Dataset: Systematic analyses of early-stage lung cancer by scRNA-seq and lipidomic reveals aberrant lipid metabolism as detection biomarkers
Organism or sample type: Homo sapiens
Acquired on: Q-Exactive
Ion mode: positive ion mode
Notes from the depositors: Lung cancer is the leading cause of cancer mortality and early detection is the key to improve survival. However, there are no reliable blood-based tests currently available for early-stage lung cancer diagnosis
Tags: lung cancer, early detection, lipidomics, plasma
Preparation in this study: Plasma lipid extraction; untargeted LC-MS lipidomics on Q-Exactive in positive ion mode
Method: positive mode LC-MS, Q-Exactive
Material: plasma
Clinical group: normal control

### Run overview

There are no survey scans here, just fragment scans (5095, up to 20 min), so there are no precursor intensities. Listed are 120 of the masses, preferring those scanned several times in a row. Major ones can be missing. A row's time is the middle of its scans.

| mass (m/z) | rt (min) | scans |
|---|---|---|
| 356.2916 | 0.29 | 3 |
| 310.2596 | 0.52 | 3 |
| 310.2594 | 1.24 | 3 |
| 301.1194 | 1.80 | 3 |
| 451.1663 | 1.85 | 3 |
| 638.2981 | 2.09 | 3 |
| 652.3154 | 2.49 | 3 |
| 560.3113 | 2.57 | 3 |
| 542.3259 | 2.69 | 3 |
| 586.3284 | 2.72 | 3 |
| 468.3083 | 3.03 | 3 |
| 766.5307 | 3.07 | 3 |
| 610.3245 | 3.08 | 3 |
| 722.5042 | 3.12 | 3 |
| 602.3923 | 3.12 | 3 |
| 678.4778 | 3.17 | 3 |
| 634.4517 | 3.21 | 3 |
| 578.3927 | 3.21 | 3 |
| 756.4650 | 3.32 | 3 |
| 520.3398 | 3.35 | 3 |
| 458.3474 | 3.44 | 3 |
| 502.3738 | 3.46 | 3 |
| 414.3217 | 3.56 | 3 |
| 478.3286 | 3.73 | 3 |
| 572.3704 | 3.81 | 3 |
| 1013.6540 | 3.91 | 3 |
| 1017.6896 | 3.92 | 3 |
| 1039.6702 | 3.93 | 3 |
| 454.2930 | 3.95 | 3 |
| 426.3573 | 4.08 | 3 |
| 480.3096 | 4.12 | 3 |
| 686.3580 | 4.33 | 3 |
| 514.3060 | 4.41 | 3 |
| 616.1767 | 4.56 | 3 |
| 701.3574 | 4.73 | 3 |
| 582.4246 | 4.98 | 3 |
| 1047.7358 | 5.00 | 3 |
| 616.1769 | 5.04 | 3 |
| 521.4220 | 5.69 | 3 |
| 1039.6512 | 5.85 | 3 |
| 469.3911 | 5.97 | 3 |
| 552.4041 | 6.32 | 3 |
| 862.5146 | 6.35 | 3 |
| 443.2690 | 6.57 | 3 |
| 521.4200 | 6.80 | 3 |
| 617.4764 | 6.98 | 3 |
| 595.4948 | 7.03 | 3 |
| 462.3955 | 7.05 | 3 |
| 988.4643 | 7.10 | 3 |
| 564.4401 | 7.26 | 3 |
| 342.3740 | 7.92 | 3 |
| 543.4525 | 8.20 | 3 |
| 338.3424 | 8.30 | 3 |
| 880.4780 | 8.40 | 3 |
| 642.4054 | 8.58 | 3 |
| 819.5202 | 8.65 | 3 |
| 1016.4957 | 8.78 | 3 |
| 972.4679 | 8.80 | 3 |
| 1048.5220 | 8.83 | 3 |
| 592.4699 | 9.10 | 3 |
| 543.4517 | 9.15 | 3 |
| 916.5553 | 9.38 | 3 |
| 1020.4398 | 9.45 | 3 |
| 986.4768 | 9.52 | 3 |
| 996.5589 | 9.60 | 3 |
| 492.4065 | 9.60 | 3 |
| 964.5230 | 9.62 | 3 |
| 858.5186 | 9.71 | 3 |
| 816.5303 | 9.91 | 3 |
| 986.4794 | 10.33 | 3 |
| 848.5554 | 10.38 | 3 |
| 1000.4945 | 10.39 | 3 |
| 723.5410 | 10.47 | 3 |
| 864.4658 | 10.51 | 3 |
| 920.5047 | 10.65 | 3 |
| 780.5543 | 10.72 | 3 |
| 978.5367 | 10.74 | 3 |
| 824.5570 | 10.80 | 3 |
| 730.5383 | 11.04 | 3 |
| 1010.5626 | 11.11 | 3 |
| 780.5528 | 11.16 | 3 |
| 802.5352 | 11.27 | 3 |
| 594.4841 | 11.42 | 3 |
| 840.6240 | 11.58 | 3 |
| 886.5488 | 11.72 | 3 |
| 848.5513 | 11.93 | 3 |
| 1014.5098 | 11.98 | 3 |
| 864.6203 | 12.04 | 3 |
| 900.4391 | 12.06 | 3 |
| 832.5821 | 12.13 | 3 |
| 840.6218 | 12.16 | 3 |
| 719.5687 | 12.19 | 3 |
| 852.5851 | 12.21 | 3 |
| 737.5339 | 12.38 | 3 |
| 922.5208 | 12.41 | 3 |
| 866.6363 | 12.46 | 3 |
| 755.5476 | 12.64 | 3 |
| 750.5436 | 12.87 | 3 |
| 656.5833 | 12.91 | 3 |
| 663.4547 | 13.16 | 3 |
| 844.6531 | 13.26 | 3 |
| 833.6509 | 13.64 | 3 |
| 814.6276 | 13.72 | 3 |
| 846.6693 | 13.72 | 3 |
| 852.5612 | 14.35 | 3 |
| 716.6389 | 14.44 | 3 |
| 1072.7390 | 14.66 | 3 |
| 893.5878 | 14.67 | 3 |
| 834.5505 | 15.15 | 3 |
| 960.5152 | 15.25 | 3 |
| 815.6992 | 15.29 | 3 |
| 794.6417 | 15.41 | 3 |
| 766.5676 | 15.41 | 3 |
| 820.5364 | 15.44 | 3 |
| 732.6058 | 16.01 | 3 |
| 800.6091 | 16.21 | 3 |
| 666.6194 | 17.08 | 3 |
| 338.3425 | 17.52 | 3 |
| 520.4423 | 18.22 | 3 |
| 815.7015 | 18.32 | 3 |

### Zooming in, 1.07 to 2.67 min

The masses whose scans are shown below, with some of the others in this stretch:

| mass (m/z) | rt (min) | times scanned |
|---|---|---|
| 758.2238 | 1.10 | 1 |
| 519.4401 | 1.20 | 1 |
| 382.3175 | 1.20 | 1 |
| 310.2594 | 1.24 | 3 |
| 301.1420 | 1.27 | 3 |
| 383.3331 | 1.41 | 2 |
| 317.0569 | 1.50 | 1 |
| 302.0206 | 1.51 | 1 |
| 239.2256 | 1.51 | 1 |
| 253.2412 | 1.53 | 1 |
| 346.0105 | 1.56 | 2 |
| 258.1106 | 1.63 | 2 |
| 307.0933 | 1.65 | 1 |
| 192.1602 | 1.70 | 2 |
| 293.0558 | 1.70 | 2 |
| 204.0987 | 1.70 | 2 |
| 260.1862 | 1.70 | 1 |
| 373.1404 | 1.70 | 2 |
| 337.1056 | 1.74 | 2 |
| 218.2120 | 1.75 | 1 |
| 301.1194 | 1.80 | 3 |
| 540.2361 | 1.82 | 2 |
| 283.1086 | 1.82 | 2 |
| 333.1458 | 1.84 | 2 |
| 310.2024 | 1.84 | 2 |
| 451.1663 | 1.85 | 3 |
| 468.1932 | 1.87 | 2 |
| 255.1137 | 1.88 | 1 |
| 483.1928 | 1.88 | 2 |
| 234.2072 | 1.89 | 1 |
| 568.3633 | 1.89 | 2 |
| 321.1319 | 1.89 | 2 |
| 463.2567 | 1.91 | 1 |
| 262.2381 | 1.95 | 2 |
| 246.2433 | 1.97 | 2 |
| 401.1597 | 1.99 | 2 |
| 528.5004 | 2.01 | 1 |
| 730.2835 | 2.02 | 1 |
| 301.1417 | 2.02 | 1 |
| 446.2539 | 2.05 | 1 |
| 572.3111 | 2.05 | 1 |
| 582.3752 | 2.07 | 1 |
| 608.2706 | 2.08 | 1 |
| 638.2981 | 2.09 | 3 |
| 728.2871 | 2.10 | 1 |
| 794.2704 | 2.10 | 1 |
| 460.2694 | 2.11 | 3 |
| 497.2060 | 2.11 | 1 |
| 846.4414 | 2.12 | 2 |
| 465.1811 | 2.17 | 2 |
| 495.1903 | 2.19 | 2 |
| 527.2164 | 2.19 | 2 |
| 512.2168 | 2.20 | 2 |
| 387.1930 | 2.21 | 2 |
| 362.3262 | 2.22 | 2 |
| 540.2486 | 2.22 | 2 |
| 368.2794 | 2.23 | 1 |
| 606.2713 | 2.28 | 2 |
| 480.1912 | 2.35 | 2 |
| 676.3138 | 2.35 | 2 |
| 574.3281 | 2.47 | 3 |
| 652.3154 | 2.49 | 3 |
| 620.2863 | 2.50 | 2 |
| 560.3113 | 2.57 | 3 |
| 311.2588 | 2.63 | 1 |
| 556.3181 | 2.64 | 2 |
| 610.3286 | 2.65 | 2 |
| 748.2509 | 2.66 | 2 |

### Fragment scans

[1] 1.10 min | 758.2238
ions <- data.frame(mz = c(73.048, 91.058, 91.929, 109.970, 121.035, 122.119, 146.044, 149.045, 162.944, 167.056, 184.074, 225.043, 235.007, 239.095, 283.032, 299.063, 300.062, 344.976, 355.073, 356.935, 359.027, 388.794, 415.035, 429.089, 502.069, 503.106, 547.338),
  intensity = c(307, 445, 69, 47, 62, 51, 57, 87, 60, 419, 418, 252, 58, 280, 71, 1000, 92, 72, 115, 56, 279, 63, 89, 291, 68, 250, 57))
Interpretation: Likely siloxane background ion. Confidence 0.95.

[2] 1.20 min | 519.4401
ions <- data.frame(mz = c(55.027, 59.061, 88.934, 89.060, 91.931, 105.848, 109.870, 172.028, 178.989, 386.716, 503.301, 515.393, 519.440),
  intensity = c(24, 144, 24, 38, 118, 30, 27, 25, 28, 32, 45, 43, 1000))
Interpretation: Composition C31H60NaO4+; not identified further. Another ion of the same compound would help confirm this.

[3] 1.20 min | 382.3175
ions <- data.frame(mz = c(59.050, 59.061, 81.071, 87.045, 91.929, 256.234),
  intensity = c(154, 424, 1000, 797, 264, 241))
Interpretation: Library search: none. Formula: undetermined. Low-mass fragments fit 87.045 C4H7O2+, 81.071 C6H9+, 59.061 C2H7N2+, 59.050 C3H7O+.

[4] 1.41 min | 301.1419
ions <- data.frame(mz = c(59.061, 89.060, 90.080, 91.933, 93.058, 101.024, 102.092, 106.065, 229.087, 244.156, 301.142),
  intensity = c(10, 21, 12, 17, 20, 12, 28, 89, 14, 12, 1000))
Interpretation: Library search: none. Formula: undetermined. Low-mass fragments fit 106.065 C7H8N+, 101.024 C4H5O3+, 89.060 C4H9O2+, 59.061 C2H7N2+. Often a marker: 89.060 (polyethylene glycol unit); isomers are possible.

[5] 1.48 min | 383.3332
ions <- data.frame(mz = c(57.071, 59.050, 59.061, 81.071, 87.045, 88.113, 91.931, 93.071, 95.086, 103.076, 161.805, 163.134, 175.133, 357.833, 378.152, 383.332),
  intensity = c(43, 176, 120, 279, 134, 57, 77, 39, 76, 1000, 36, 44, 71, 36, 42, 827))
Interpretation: Tentative composition C27H43O+. The call may need more than this one scan.

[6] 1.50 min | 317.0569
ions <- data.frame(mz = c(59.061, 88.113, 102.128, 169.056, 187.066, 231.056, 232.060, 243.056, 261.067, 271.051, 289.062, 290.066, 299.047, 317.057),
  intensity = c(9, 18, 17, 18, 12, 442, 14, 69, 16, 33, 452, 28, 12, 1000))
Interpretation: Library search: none. Tentative formulas, best first: C13H14N2NaO4S+ 0.25. Mass differences fit C2H2O3 to 243.056.

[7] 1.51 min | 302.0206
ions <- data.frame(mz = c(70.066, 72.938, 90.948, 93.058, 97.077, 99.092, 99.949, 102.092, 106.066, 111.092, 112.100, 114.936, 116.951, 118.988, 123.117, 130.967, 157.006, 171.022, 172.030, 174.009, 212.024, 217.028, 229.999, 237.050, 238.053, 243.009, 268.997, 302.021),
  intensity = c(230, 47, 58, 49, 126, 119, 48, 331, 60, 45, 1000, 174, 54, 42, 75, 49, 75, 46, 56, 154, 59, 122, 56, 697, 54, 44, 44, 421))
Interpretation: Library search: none. Formula: undetermined. Low-mass fragments fit 99.092 C5H11N2+, 97.077 C5H9N2+, 70.066 C4H8N+. Often a marker: 70.066 (proline immonium); isomers are possible.

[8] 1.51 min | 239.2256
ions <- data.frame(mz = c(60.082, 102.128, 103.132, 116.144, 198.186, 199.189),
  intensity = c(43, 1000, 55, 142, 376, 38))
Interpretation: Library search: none. Formula: undetermined. Low-mass fragments fit 102.128 C6H16N+.

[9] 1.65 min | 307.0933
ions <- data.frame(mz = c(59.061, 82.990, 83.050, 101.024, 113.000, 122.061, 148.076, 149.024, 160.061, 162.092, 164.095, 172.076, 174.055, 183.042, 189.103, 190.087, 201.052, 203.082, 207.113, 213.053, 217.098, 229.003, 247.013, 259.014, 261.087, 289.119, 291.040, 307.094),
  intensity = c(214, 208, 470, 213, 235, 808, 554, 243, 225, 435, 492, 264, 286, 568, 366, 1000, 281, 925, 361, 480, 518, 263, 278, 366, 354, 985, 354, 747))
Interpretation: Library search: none. Formula: undetermined. Low-mass fragments fit 101.024 C4H5O3+, 59.061 C2H7N2+.

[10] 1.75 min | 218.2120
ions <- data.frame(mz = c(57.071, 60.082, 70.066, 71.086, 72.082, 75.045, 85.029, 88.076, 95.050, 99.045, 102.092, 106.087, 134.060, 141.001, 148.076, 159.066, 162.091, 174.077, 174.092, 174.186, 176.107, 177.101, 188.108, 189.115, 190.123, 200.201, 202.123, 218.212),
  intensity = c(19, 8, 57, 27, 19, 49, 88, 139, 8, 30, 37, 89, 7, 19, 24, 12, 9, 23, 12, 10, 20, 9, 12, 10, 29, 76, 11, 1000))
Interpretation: Likely formula C12H27NO2 ([M+H]+, ion C12H28NO2+). Confidence 0.95.
Candidates, with the chance of each: 0.39 2-[2-hydroxyethyl(octyl)amino]ethanol, CCCCCCCCN(CCO)CCO as [M+H]+ | 0.27 Dodecanoic acid, CCCCCCCCCCCC(=O)O as [M+NH4]+ | 0.34 none of these
Assigned peaks: m/z 57.071 C4H9+ | m/z 60.082 C3H10N+ | m/z 70.066 C4H8N+ | m/z 71.086 C5H11+ | m/z 72.082 C4H10N+ | m/z 75.045 C3H7O2+ | m/z 88.076 C4H10NO+ | m/z 102.092 C5H12NO+ | m/z 106.087 C4H12NO2+ | m/z 174.186 C10H24NO+ (C2H4O lost) | m/z 200.201 C12H26NO+ (H2O lost) | m/z 218.212 C12H28NO2+ precursor

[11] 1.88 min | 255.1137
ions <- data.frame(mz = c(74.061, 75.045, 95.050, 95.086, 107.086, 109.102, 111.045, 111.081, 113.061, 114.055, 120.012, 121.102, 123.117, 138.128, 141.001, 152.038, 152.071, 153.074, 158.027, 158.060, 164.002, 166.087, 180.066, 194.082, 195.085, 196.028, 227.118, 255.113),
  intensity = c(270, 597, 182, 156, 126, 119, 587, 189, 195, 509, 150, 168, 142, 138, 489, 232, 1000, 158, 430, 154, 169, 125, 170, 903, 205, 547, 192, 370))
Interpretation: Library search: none. Formula: undetermined. Low-mass fragments fit 123.117 C9H15+, 121.102 C9H13+, 109.102 C8H13+, 107.086 C8H11+, 95.086 C7H11+, 75.045 C3H7O2+, 74.061 C3H8NO+.

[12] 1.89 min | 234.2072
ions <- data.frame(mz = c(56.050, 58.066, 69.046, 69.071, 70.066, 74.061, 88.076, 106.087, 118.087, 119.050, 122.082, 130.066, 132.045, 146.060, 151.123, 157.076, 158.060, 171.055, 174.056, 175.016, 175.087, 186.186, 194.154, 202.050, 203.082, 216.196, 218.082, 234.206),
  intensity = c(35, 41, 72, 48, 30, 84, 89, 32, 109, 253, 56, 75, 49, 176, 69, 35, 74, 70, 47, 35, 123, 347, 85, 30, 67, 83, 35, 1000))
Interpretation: Tentative composition C12H28NO3+.

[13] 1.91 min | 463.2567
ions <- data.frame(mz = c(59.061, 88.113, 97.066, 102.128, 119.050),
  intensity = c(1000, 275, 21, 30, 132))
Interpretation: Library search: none. Formula: undetermined. Low-mass fragments fit 88.113 C5H14N+, 59.061 C2H7N2+.

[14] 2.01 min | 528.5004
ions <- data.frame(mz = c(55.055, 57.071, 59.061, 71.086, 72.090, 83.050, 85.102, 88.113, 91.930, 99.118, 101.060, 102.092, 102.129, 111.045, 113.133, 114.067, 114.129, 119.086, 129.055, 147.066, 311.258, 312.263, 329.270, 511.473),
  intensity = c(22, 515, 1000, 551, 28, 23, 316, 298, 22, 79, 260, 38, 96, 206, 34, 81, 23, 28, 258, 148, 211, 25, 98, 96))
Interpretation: Composition C32H66NO4+; not identified further. Confidence 0.95. Class: Fatty Acyls.
Assigned peaks: m/z 57.071 C4H9+ | m/z 71.086 C5H11+ | m/z 85.102 C6H13+ | m/z 99.118 C7H15+ | m/z 101.060 C5H9O2+ | m/z 111.045 C6H7O2+ | m/z 129.055 C6H9O3+ | m/z 147.066 C6H11O4+ | m/z 329.270 C19H37O4+ | m/z 511.473 C32H63O4+ (NH3 lost)

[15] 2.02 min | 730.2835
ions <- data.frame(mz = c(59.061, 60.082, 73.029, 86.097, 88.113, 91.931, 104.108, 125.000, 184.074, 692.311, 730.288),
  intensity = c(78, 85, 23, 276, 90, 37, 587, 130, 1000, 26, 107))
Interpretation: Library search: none. Formula: undetermined. Low-mass fragments fit 104.108 C5H14NO+, 88.113 C5H14N+, 86.097 C5H12N+, 60.082 C3H10N+, 59.061 C2H7N2+. Often a marker: 104.108 (choline); isomers are possible.

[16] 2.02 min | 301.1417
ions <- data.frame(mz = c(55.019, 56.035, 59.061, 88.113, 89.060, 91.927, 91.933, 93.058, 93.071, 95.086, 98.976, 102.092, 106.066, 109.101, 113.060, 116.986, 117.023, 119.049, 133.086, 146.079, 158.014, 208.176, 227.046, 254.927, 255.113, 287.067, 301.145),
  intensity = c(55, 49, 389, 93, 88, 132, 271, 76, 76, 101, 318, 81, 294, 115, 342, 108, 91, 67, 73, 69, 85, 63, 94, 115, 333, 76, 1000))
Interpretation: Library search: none. Formula: undetermined. Low-mass fragments fit 109.101 C8H13+, 106.066 C7H8N+, 95.086 C7H11+, 93.071 C7H9+, 89.060 C4H9O2+, 88.113 C5H14N+, 59.061 C2H7N2+, 55.019 C3H3O+. Often a marker: 89.060 (polyethylene glycol unit); isomers are possible.

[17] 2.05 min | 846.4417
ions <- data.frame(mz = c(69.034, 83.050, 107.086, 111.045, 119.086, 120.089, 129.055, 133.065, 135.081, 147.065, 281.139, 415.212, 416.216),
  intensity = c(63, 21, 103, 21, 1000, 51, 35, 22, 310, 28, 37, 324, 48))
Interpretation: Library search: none. Formula: undetermined. Low-mass fragments fit 119.086 C9H11+, 107.086 C8H11+.

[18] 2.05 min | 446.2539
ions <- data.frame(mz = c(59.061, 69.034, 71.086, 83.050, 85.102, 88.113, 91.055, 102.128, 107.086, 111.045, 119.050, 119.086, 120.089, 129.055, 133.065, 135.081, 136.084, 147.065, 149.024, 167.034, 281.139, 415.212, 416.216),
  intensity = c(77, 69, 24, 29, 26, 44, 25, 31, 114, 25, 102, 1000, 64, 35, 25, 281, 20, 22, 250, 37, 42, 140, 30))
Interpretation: Likely formula C25H32O6 ([M+NH4]+, ion C25H36NO6+). This scan alone may not settle the call. Confidence 0.84.
Candidates for C25H32O6 [M+NH4]+, with the chance of each: 0.12 Cc1ccc(C2OC(C(O)CO)C3OC(c4ccc(C)c(C)c4)OC(C)C3O2)cc1C | 0.08 Cc1ccc(C2OC3COC(c4ccc(C(C)C)cc4)OC3C(C(O)CO)O2)cc1C | 0.05 Cc1ccc(C2OCC3OC(c4ccc(C(C)C)cc4)OC(C(O)CO)C3O2)cc1C | 0.75 none of these
Assigned peaks: m/z 69.034 C4H5O+ | m/z 107.086 C8H11+ | m/z 119.050 C8H7O+ | m/z 119.086 C9H11+ | m/z 135.081 C9H11O+ | m/z 149.024 C8H5O3+ | m/z 281.139 C15H21O5+ | m/z 415.212 C24H31O6+ (CH5N lost)

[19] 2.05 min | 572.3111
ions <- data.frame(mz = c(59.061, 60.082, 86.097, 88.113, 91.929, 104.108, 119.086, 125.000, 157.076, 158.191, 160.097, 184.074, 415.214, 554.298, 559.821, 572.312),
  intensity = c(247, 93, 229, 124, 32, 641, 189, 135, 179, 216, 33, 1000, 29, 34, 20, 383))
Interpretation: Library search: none. Tentative formulas, best first: C34H42N3O5+ 0.20. Low-mass fragments fit 158.191 C10H24N+, 119.086 C9H11+, 104.108 C5H14NO+, 88.113 C5H14N+, 86.097 C5H12N+, 60.082 C3H10N+, 59.061 C2H7N2+. Often a marker: 104.108 (choline); isomers are possible.

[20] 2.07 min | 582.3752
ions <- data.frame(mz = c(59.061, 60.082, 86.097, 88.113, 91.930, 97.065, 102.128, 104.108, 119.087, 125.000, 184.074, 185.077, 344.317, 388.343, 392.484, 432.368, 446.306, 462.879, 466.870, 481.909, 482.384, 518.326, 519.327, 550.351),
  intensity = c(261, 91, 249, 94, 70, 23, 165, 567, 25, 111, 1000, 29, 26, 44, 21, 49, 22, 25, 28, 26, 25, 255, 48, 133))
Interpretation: A weak lead: PC 20:0;O, C28H56NO9P, [M+H]+. Confidence 0.68.
Assigned peaks: m/z 60.082 C3H10N+ | m/z 86.097 C5H12N+ | m/z 88.113 C5H14N+ | m/z 102.128 C6H16N+ | m/z 104.108 C5H14NO+ | m/z 125.000 C2H6O4P+ | m/z 388.343 C22H46NO4+ | m/z 432.368 C24H50NO5+ | m/z 518.326 C26H49NO7P+ | m/z 550.351 C27H53NO8P+ (CH4O lost)

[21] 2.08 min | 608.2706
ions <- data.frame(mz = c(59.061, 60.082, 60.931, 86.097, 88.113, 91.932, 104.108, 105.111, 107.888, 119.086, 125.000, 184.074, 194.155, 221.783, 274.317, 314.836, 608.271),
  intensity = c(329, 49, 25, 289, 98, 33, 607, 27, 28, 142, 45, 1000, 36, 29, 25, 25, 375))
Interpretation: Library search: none. Formula: undetermined. Low-mass fragments fit 119.086 C9H11+, 104.108 C5H14NO+, 88.113 C5H14N+, 86.097 C5H12N+, 59.061 C2H7N2+. Often a marker: 104.108 (choline); isomers are possible.

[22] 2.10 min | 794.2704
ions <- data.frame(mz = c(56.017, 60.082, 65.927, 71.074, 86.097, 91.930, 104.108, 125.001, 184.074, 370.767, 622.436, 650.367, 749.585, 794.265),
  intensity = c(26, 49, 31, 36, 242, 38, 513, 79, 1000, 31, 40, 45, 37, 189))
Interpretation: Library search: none. Formula: undetermined. Low-mass fragments fit 104.108 C5H14NO+, 86.097 C5H12N+. Often a marker: 104.108 (choline); isomers are possible.

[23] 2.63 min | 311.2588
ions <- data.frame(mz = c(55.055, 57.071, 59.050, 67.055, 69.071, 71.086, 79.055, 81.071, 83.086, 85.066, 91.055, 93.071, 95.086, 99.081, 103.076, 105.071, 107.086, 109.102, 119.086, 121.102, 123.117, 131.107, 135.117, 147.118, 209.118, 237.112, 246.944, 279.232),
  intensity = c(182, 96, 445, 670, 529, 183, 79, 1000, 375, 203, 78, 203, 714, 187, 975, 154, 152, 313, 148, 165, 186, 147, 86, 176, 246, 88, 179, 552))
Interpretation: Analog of FA 18:2; mass difference +30.0106, +CH2O. That gives C19H34O3 ([M+H]+). The formula is firmer than the structure.
Assigned peaks: m/z 55.055 C4H7+ | m/z 57.071 C4H9+ | m/z 59.050 C3H7O+ | m/z 67.055 C5H7+ | m/z 69.071 C5H9+ | m/z 71.086 C5H11+ | m/z 79.055 C6H7+ | m/z 81.071 C6H9+ | m/z 83.086 C6H11+ | m/z 85.066 C5H9O+ | m/z 91.055 C7H7+ | m/z 93.071 C7H9+ | m/z 95.086 C7H11+ | m/z 99.081 C6H11O+ | m/z 103.076 C5H11O2+ | m/z 105.071 C8H9+ | m/z 107.086 C8H11+ | m/z 109.102 C8H13+ | m/z 119.086 C9H11+ | m/z 121.102 C9H13+ | m/z 123.117 C9H15+ | m/z 135.117 C10H15+ | m/z 147.118 C11H15+

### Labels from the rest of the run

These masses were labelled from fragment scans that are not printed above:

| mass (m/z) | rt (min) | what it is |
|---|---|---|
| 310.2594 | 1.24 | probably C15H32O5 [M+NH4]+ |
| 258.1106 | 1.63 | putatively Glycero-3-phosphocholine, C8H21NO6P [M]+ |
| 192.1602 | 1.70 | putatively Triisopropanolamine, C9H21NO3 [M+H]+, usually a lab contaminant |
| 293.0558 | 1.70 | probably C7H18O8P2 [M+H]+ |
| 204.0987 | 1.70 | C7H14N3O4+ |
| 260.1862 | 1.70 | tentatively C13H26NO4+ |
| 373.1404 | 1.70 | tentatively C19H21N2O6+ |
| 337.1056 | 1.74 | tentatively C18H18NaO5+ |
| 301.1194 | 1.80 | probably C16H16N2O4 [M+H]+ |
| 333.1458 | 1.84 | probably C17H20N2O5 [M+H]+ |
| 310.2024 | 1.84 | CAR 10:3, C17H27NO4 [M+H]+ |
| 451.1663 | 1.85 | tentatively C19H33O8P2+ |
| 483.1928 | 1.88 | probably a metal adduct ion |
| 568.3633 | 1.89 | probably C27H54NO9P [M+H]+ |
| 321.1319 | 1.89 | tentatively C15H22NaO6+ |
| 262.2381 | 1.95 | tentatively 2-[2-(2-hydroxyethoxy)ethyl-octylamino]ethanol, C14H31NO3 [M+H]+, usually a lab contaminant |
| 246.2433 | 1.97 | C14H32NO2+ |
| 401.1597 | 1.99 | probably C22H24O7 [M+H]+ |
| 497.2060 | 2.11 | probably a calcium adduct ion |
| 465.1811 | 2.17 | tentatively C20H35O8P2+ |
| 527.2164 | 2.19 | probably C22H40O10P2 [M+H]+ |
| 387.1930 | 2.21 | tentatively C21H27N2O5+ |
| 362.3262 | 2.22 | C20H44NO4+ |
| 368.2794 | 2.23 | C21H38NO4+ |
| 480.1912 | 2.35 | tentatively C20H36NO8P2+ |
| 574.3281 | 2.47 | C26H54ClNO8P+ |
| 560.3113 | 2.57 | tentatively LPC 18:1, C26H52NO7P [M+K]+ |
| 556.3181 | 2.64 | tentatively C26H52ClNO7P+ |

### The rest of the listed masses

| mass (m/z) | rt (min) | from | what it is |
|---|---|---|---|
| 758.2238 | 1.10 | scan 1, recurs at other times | probably a siloxane background ion (perhaps background, or a peak's tail) |
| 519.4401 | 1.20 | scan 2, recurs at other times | probably C31H60NaO4+ (perhaps background, or a peak's tail) |
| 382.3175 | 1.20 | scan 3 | not assigned |
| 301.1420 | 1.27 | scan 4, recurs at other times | not assigned (perhaps background, or a peak's tail) |
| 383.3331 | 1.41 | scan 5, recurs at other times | tentatively C27H43O+ (perhaps background, or a peak's tail) |
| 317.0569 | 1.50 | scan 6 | not assigned |
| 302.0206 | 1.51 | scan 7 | not assigned |
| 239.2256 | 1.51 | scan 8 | not assigned |
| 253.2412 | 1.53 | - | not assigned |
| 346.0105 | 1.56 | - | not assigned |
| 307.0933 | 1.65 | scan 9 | not assigned |
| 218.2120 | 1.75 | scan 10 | probably C12H27NO2 [M+H]+ |
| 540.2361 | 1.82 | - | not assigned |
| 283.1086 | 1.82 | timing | probably [M+H-H2O]+ of the molecule that gives 301.1194 (C16H16N2O4) |
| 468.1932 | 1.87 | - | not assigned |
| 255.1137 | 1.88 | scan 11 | not assigned |
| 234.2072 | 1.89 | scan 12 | tentatively C12H28NO3+ |
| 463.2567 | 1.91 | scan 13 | not assigned |
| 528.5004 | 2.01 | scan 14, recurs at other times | C32H66NO4+ (perhaps background, or a peak's tail) |
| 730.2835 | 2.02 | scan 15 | not assigned |
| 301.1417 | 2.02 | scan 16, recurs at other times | not assigned (perhaps background, or a peak's tail) |
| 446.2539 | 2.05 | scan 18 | probably C25H32O6 [M+NH4]+ |
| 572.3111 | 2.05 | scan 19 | not assigned |
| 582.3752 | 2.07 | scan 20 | tentatively PC 20:0;O, C28H56NO9P [M+H]+ |
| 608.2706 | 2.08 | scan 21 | not assigned |
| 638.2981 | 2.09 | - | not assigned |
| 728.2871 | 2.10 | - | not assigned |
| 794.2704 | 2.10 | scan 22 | not assigned |
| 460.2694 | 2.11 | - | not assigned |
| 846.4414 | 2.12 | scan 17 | not assigned |
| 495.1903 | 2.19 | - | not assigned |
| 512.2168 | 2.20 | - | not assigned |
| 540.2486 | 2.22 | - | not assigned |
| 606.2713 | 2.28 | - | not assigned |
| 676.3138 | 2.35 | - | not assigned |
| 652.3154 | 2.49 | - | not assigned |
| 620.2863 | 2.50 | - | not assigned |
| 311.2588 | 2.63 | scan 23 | probably C19H34O3 [M+H]+ |
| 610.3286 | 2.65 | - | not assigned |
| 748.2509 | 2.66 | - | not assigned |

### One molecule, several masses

- At 1.80 min, 2 masses probably come from one molecule, C16H16N2O4: 301.1194 [M+H]+ and 283.1086 [M+H-H2O]+.